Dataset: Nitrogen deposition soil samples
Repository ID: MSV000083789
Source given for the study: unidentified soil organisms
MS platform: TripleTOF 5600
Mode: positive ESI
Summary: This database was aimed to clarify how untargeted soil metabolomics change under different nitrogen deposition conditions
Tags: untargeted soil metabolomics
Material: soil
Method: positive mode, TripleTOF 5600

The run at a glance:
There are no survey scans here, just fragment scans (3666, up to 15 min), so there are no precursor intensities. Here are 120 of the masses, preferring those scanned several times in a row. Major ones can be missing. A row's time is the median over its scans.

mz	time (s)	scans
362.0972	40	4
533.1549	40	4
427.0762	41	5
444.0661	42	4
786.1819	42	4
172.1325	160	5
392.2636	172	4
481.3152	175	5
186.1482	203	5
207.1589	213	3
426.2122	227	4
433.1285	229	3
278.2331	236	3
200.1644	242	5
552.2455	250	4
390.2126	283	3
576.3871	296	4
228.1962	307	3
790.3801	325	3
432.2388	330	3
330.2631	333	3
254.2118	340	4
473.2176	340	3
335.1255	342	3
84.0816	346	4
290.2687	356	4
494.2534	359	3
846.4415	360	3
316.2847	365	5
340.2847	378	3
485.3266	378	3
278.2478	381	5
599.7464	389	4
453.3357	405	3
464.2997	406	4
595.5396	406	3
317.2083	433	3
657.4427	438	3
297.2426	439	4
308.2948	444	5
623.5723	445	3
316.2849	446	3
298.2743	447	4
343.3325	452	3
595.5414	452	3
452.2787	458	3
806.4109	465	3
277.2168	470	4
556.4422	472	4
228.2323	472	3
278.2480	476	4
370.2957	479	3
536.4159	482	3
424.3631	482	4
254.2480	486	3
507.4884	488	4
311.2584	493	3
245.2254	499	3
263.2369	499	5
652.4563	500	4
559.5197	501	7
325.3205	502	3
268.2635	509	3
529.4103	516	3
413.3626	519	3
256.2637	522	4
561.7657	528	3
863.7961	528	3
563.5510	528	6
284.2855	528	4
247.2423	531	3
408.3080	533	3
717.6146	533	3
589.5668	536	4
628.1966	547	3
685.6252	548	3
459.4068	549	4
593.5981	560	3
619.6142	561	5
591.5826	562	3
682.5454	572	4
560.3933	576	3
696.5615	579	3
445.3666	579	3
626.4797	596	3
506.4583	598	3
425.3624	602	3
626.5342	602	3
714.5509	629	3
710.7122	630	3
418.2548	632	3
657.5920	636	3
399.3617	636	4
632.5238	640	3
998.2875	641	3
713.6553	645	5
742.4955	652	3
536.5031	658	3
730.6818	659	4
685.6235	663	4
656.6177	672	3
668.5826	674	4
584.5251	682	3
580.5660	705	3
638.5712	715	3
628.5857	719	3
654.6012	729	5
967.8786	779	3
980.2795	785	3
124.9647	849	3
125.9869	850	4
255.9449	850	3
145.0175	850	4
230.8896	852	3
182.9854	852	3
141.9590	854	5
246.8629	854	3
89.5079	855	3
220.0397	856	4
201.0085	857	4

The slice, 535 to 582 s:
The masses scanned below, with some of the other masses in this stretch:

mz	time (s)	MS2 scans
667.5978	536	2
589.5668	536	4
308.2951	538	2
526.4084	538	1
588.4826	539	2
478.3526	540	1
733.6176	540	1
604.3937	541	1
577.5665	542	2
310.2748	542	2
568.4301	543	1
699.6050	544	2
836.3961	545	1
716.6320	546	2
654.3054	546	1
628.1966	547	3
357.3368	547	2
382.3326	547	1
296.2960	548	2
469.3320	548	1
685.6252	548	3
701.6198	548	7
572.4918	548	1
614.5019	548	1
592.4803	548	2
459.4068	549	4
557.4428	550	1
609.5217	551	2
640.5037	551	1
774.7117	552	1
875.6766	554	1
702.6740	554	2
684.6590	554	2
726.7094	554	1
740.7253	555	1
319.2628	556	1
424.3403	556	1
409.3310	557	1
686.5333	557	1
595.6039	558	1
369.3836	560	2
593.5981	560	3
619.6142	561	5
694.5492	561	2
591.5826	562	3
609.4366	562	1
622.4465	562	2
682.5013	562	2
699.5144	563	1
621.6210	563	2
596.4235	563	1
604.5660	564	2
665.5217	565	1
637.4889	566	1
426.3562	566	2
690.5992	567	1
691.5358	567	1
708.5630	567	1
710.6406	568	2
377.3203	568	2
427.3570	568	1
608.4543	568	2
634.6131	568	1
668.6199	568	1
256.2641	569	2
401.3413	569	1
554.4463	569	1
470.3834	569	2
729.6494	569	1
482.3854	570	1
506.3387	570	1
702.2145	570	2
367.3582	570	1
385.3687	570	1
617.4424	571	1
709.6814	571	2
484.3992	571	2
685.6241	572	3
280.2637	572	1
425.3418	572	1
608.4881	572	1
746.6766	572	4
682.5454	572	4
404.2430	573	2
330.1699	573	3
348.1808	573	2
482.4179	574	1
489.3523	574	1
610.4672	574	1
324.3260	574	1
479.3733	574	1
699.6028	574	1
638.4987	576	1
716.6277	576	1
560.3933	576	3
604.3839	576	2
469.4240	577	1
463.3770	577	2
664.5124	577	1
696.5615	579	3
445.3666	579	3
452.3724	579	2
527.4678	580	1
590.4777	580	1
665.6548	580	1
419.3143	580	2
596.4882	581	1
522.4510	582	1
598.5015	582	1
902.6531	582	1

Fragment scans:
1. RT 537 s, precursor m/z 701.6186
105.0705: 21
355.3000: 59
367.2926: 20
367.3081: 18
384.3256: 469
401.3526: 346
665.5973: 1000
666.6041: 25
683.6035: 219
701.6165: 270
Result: Tentatively CCCCCCC(O)CCCCCCCCCCC(=O)NCc1cccc(CNC(=O)CCCCCCCCCCC(O)CCCCCC)c1 or a related isomer (C44H80N2O4, [M+H]+). Class: Fatty Acyls.
Assigned peaks:
701.6165 = C44H81N2O4+ precursor
683.6035 = C44H79N2O3+
665.5973 = C44H77N2O2+
401.3526 = C26H45N2O+
384.3256 = C26H42NO+
355.3000 = C25H39O+

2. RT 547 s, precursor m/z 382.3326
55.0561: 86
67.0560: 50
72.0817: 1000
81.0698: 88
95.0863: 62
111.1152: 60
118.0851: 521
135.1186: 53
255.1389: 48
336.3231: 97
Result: A weak lead: FA 18:1 amide of valine, C23H43NO3, [M+H]+.
Assigned peaks:
118.0851 = C5H12NO2+
95.0863 = C7H11+
81.0698 = C6H9+
72.0817 = C4H10N+

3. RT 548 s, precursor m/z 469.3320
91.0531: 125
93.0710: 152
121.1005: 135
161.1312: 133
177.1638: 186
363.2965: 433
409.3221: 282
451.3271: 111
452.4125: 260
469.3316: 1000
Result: Tentative composition C30H45O4+.

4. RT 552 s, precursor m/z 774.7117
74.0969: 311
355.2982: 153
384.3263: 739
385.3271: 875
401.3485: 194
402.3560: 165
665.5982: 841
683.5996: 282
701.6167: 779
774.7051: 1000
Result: By mass alone: 74.0969 C4H12N+.

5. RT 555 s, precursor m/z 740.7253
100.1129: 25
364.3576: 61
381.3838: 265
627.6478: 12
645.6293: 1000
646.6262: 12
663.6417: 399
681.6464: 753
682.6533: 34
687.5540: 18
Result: Formula candidates: C50H94NO2+ 0.88. If right, neutral C50H90O2, [M+NH4]+. If C50H94NO2+: fragments: 663.6417 C47H83O+, 645.6293 C47H81+, 364.3576 C24H46NO+.

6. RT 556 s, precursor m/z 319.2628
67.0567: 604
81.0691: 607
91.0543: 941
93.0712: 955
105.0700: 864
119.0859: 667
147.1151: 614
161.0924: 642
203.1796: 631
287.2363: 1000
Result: Mass differences fit CH4O to 287.2363. By mass alone: 119.0859 C9H11+, 105.0700 C8H9+, 91.0543 C7H7+.

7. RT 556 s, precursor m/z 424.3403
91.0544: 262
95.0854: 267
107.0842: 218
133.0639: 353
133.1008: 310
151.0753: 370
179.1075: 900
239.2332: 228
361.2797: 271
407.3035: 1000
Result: Tentative composition C25H46NO4+. The call may need more than this one scan.
Assigned peaks:
179.1075 = C11H15O2+
151.0753 = C9H11O2+
133.1008 = C10H13+
133.0639 = C9H9O+
95.0854 = C7H11+
91.0544 = C7H7+

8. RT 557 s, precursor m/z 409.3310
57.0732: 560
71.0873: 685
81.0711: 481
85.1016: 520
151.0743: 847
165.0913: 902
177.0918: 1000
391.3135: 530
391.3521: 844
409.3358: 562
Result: Formula candidates: C25H45O4+ 0.62. If right, neutral C25H44O4, [M+H]+. If C25H45O4+: peaks explained: 177.0918 C11H13O2+, 165.0913 C10H13O2+, 151.0743 C9H11O2+, 85.1016 C6H13+, 81.0711 C6H9+.

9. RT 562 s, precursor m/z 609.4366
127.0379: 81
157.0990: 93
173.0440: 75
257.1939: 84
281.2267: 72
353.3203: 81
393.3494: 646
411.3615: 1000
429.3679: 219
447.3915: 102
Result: C35H61O8+; most likely C35H60O8 as [M+H]+. No structure assigned. Class: Steroids and steroid derivatives.
Assigned peaks:
411.3615 = C29H47O+
353.3203 = C26H41+
281.2267 = C21H29+
173.0440 = C7H9O5+
127.0379 = C6H7O3+

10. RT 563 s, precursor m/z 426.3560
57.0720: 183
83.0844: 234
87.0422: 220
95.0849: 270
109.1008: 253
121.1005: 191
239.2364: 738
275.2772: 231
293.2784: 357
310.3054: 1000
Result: Tentative composition C25H48NO4+. A better scan would help confirm this.
Assigned peaks:
239.2364 = C16H31O+
121.1005 = C9H13+
109.1008 = C8H13+
95.0849 = C7H11+
83.0844 = C6H11+

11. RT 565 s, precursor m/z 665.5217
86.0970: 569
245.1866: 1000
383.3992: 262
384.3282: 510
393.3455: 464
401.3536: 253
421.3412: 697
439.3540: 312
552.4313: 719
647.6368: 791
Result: C37H69N4O6+; most likely C37H68N4O6 as [M+H]+. No structure assigned.
Assigned peaks:
552.4313 = C35H56N2O3+•
439.3540 = C25H47N2O4+
401.3536 = C26H45N2O+
384.3282 = C26H42NO+
383.3992 = C24H51N2O+
245.1866 = C12H25N2O3+
86.0970 = C5H12N+

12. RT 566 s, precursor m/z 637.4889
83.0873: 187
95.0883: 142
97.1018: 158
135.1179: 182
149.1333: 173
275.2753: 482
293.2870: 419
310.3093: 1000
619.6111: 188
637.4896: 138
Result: By mass alone: 149.1333 C11H17+, 135.1179 C10H15+, 97.1018 C7H13+.

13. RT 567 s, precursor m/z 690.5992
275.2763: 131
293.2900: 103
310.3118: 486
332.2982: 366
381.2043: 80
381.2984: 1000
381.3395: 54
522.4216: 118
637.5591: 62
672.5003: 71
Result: Ion formula C41H81NNaO5+; adduct and structure open. Another ion of the same compound would help confirm this.
Assigned peaks:
310.3118 = C20H40NO+

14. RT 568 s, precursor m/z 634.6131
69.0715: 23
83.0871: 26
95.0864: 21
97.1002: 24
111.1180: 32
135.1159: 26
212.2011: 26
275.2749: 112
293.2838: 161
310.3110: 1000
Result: Formula candidates: C41H80NO3+ 0.84. If C41H80NO3+: assigned ions: 310.3110 C20H40NO+, 293.2838 C20H37O+, 275.2749 C20H35+.

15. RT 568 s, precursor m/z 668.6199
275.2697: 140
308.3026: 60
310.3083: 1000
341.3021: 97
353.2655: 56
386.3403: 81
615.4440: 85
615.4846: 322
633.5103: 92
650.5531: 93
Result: Ion formula C41H82NO5+; adduct and structure open. A better scan would help confirm this.
Assigned peaks:
310.3083 = C20H40NO+

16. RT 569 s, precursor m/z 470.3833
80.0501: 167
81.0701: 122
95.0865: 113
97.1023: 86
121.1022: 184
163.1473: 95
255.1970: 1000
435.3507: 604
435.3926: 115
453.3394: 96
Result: Lipid: DG 12:1_12:1 (C27H48O5, [M+NH4]+).
Assigned peaks:
255.1970 = C15H27O3+
163.1473 = C12H19+
121.1022 = C9H13+
97.1023 = C7H13+
95.0865 = C7H11+
81.0701 = C6H9+
80.0501 = C5H6N+

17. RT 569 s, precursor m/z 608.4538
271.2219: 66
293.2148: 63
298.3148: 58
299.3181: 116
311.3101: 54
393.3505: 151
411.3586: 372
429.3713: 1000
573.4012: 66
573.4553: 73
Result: Tentative composition C35H62NO7+.
Assigned peaks:
429.3713 = C29H49O2+

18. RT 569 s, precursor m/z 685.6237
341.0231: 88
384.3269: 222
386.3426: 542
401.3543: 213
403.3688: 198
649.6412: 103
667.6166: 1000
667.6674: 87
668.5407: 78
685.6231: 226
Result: C44H81N2O3+; most likely C44H80N2O3 as [M+H]+. No structure assigned. Class: Fatty Acyls.
Possible structures for C44H80N2O3 [M+H]+ (probability):
CCCCCCCCCCCCCCCCCC(=O)NCc1cccc(CNC(=O)CCCCCCCCCCC(O)CCCCCC)c1: 22%
CCCCCCCCCCCCCCCCCC(=O)NCc1cccc(CNC(=O)CCCCCCCCCCCCCCCCCO)c1 (in silico): 3%
not listed: 75%
Assigned peaks:
685.6231 = C44H81N2O3+ precursor
667.6166 = C44H79N2O2+
403.3688 = C26H47N2O+
401.3543 = C26H45N2O+
386.3426 = C26H44NO+
384.3269 = C26H42NO+

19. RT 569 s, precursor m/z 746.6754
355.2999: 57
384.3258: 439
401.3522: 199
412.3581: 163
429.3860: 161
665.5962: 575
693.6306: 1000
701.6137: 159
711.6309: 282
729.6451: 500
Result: Tentative composition C46H88N3O4+. Another ion of the same compound would help confirm this.
Assigned peaks:
729.6451 = C46H85N2O4+
701.6137 = C44H81N2O4+
693.6306 = C46H81N2O2+
665.5962 = C44H77N2O2+
429.3860 = C28H49N2O+
401.3522 = C26H45N2O+
384.3258 = C26H42NO+
355.2999 = C25H39O+

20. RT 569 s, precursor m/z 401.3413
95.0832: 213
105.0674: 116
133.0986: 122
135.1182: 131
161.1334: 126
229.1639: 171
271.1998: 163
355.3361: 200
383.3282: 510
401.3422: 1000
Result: Ion formula C27H45O2+; adduct and structure open.

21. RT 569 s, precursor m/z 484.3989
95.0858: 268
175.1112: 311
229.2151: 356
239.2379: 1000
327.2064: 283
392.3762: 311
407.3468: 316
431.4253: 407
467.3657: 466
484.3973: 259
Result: Tentative composition C28H54NO5+. A better scan would help confirm this.
Assigned peaks:
484.3973 = C28H54NO5+ precursor
239.2379 = C16H31O+
229.2151 = C14H29O2+
175.1112 = C12H15O+
95.0858 = C7H11+

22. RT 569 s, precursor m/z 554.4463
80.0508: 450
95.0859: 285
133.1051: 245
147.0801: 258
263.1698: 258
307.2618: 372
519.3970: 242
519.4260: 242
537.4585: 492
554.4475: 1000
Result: By mass alone: 95.0859 C7H11+.

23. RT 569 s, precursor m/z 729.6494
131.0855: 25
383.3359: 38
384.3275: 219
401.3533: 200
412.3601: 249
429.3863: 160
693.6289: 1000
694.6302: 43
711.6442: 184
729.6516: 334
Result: C46H85N2O4+; most likely C46H84N2O4 as [M+H]+. No structure assigned.
Assigned peaks:
729.6516 = C46H85N2O4+ precursor
711.6442 = C46H83N2O3+
693.6289 = C46H81N2O2+
429.3863 = C28H49N2O+
412.3601 = C28H46NO+
401.3533 = C26H45N2O+
384.3275 = C26H42NO+

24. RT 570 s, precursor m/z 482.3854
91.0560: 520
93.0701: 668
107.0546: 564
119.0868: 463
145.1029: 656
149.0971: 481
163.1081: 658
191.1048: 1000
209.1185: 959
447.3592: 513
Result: By mass alone: 149.0971 C10H13O+, 93.0701 C7H9+.

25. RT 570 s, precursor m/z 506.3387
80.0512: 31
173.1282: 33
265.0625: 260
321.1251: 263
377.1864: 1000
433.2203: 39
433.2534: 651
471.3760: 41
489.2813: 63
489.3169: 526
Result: [M+NH4]+ of C29H45O4P; best candidate, uncertain: bis(2,4-ditert-butylphenyl) methyl phosphate, COP(=O)(Oc1ccc(C(C)(C)C)cc1C(C)(C)C)Oc1ccc(C(C)(C)C)cc1C(C)(C)C.
Possible structures for C29H45O4P [M+NH4]+ (probability):
bis(2,4-ditert-butylphenyl) methyl phosphate, COP(=O)(Oc1ccc(C(C)(C)C)cc1C(C)(C)C)Oc1ccc(C(C)(C)C)cc1C(C)(C)C: 64%
not listed: 36%
Assigned peaks:
433.2534 = C25H38O4P+
377.1864 = C21H30O4P+
321.1251 = C17H22O4P+
265.0625 = C13H14O4P+

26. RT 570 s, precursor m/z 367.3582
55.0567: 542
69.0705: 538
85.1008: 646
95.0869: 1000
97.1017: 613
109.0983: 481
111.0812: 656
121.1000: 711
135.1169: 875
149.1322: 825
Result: Ion formula C24H47O2+; adduct and structure open.
Assigned peaks:
149.1322 = C11H17+
135.1169 = C10H15+
121.1000 = C9H13+
111.0812 = C7H11O+
97.1017 = C7H13+
85.1008 = C6H13+
69.0705 = C5H9+

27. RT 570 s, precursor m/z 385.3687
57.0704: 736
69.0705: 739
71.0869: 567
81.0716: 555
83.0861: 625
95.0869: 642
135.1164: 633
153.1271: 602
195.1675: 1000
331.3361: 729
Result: C24H49O3+; most likely C24H48O3 as [M+H]+. No structure assigned.

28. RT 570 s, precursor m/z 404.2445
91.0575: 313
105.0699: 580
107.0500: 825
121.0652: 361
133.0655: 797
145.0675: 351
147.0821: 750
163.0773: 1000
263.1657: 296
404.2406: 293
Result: C23H34NO5+; most likely C23H33NO5 as [M+H]+. No structure assigned.
Assigned peaks:
404.2406 = C23H34NO5+ precursor
263.1657 = C16H23O3+
133.0655 = C9H9O+
121.0652 = C8H9O+
107.0500 = C7H7O+
105.0699 = C8H9+

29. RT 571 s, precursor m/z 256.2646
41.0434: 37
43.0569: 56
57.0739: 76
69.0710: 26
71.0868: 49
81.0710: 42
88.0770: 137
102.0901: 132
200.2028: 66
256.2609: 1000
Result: Mass differences fit C4H8 to 200.2028. By mass alone: 69.0710 C5H9+.

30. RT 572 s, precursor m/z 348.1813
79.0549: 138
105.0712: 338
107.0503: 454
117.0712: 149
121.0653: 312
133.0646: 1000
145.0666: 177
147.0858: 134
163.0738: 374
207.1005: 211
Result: C19H26NO5+; most likely C19H22O5 as [M+NH4]+. No structure assigned.
Possible structures for C19H22O5 [M+NH4]+ (probability):
OCC(O)COc1ccc(Cc2ccc(OCC3CO3)cc2)cc1: 13%
OCC(O)COc1ccccc1Cc1ccccc1OCC1CO1: 6%
OCC(O)COc1ccccc1Cc1ccc(OCC2CO2)cc1: 5%
not listed: 76%
Assigned peaks:
207.1005 = C12H15O3+
133.0646 = C9H9O+
121.0653 = C8H9O+
107.0503 = C7H7O+
79.0549 = C6H7+

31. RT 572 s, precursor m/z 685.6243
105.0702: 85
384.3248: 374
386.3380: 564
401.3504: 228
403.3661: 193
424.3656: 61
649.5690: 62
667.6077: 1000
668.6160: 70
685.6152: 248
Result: Ion formula C44H81N2O3+; adduct and structure open. A better scan would help confirm this.

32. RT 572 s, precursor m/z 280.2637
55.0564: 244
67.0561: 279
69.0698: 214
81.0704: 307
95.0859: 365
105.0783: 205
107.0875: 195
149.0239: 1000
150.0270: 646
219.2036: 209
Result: Ion formula C18H34NO+; adduct and structure open. A better scan would help confirm this. Some main peaks are unassigned, so the spectrum may be mixed.

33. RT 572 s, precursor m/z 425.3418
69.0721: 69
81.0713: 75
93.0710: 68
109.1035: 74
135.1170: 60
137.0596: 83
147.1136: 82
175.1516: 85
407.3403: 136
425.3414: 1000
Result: Ion formula C29H45O2+; adduct and structure open. A better scan would help confirm this.

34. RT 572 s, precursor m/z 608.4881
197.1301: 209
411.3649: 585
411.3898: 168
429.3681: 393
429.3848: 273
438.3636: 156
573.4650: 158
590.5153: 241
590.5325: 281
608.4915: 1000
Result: Tentative composition C36H66NO6+.

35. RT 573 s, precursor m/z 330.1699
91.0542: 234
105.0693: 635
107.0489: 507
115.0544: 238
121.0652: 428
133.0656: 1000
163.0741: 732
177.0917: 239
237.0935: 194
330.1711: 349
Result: Tentatively c1cc(OCC2CO2)ccc1Cc1ccc(OCC2CO2)cc1 or a related isomer (C19H20O4, [M+NH4]+). Class: Benzene and substituted derivatives.
Possible structures for C19H20O4 [M+NH4]+ (probability):
c1cc(OCC2CO2)ccc1Cc1ccc(OCC2CO2)cc1: 30%
c1ccc(OCC2CO2)c(Cc2ccccc2OCC2CO2)c1: 12%
c1ccc(OCC2CO2)c(Cc2ccc(OCC3CO3)cc2)c1: 7%
not listed: 51%
Assigned peaks:
330.1711 = C19H24NO4+ precursor
177.0917 = C11H13O2+
163.0741 = C10H11O2+
133.0656 = C9H9O+
121.0652 = C8H9O+
115.0544 = C9H7+
107.0489 = C7H7O+
105.0693 = C8H9+
91.0542 = C7H7+

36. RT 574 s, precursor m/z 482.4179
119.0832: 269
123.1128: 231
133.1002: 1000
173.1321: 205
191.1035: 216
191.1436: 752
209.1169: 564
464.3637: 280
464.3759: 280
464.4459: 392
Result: By mass alone: 173.1321 C13H17+. Formula candidates: C29H56NO4+ 0.29.

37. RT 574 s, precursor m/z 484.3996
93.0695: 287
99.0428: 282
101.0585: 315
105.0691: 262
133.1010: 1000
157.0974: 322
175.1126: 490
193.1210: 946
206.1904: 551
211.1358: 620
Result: Formula candidates: C28H54NO5+ 0.89. If C28H54NO5+: fragments: 206.1904 C14H24N+, 193.1210 C12H17O2+, 175.1126 C12H15O+, 133.1010 C10H13+, 105.0691 C8H9+, 101.0585 C5H9O2+, 93.0695 C7H9+.

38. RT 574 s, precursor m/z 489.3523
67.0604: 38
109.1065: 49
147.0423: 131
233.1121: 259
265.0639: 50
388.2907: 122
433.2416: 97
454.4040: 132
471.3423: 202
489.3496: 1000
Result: Mass differences fit H2O to 471.3423.

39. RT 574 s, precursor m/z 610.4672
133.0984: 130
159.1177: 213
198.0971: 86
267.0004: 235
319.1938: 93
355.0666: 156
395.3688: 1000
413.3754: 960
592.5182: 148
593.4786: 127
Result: Ion formula C35H64NO7+; adduct and structure open.

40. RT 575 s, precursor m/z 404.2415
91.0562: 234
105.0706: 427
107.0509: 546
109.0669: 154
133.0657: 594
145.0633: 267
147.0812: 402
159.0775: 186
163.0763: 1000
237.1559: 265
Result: C23H34NO5+; most likely C23H33NO5 as [M+H]+. No structure assigned.
Assigned peaks:
163.0763 = C10H11O2+
147.0812 = C10H11O+
133.0657 = C9H9O+
105.0706 = C8H9+

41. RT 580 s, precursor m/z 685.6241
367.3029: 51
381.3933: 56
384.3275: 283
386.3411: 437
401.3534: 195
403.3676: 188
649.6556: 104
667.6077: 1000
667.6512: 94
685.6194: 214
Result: C44H81N2O3+; most likely C44H80N2O3 as [M+H]+. No structure assigned.

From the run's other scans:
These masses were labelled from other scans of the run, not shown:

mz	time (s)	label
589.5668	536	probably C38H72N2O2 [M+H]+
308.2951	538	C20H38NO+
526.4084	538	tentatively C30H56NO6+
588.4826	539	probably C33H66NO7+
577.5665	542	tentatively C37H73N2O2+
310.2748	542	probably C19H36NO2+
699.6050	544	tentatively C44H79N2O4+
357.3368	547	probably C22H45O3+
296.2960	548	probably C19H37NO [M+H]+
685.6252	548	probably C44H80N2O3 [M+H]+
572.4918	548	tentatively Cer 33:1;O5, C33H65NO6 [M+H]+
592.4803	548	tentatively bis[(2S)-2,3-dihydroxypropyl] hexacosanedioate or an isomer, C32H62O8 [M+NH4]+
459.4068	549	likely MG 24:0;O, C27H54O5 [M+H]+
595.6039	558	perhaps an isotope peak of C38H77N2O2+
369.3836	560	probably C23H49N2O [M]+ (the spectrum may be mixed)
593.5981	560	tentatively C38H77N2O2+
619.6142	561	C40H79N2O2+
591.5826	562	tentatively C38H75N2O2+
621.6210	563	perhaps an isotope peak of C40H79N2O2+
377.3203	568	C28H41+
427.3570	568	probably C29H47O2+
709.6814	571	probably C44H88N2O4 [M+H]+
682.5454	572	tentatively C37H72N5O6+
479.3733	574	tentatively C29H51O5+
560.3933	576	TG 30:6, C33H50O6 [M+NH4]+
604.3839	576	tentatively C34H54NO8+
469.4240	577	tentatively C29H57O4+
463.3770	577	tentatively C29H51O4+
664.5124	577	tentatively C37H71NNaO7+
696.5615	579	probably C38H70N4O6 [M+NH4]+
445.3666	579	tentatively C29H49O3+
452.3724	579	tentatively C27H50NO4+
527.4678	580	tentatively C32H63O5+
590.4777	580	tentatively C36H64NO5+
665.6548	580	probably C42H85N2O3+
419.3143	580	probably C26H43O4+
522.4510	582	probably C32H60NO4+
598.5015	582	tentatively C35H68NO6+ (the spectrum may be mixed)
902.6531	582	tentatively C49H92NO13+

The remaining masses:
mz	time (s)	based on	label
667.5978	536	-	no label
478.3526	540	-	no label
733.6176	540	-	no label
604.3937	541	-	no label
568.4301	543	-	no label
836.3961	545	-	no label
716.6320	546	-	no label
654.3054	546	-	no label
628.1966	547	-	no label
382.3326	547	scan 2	tentatively FA 18:1 amide of valine, C23H43NO3 [M+H]+
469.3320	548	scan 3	tentatively C30H45O4+
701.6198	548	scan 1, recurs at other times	tentatively CCCCCCC(O)CCCCCCCCCCC(=O)NCc1cccc(CNC(=O)CCCCCCCCCCC(O)CCCCCC)c1 or an isomer, C44H80N2O4 [M+H]+, usually a lab contaminant (perhaps background, or a peak's tail)
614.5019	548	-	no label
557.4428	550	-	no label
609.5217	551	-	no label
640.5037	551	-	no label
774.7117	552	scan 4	no label
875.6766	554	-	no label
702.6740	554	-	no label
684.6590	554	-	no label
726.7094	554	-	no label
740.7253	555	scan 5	no label
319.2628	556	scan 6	no label
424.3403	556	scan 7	tentatively C25H46NO4+
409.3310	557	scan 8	no label
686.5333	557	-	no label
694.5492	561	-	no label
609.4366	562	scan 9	probably C35H60O8 [M+H]+
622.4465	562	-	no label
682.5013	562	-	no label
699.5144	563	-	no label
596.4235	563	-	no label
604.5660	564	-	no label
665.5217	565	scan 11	probably C37H68N4O6 [M+H]+
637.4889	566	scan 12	no label
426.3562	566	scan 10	tentatively C25H48NO4+
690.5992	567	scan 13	probably C41H81NNaO5+
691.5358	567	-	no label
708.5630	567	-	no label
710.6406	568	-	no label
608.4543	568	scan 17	tentatively C35H62NO7+
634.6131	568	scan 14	no label
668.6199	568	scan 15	probably C41H82NO5+
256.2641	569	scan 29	no label
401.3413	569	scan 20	probably C27H45O2+
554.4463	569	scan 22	no label
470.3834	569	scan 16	DG 12:1_12:1, C27H48O5 [M+NH4]+
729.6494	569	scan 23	probably C46H84N2O4 [M+H]+
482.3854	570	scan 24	no label
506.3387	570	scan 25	tentatively bis(2,4-ditert-butylphenyl) methyl phosphate, C29H45O4P [M+NH4]+, usually a lab contaminant
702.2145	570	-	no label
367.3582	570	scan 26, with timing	probably [M+H-H2O]+ of the molecule that gives 385.3687 (C24H48O3)
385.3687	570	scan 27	probably C24H48O3 [M+H]+
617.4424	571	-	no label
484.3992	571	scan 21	tentatively C28H54NO5+
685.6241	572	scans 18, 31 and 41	probably C44H80N2O3 [M+H]+
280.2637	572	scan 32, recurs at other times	probably C18H34NO+ (the spectrum may be mixed) (perhaps background, or a peak's tail)
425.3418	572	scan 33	probably C29H45O2+
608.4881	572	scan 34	tentatively C36H66NO6+
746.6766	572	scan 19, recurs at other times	tentatively C46H88N3O4+ (perhaps background, or a peak's tail)
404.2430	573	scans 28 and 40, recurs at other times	probably C23H33NO5 [M+H]+ (perhaps background, or a peak's tail)
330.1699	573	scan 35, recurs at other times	tentatively c1cc(OCC2CO2)ccc1Cc1ccc(OCC2CO2)cc1 or an isomer, C19H20O4 [M+NH4]+, usually a lab contaminant (perhaps background, or a peak's tail)
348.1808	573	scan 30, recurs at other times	probably C19H22O5 [M+NH4]+ (perhaps background, or a peak's tail)
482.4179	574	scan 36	no label
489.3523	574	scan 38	no label
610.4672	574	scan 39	probably C35H64NO7+
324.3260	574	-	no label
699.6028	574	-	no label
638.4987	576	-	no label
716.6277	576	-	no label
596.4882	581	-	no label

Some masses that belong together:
- At 570 s, 2 masses probably come from one molecule, C24H48O3: 385.3687 [M+H]+ and 367.3582 [M+H-H2O]+.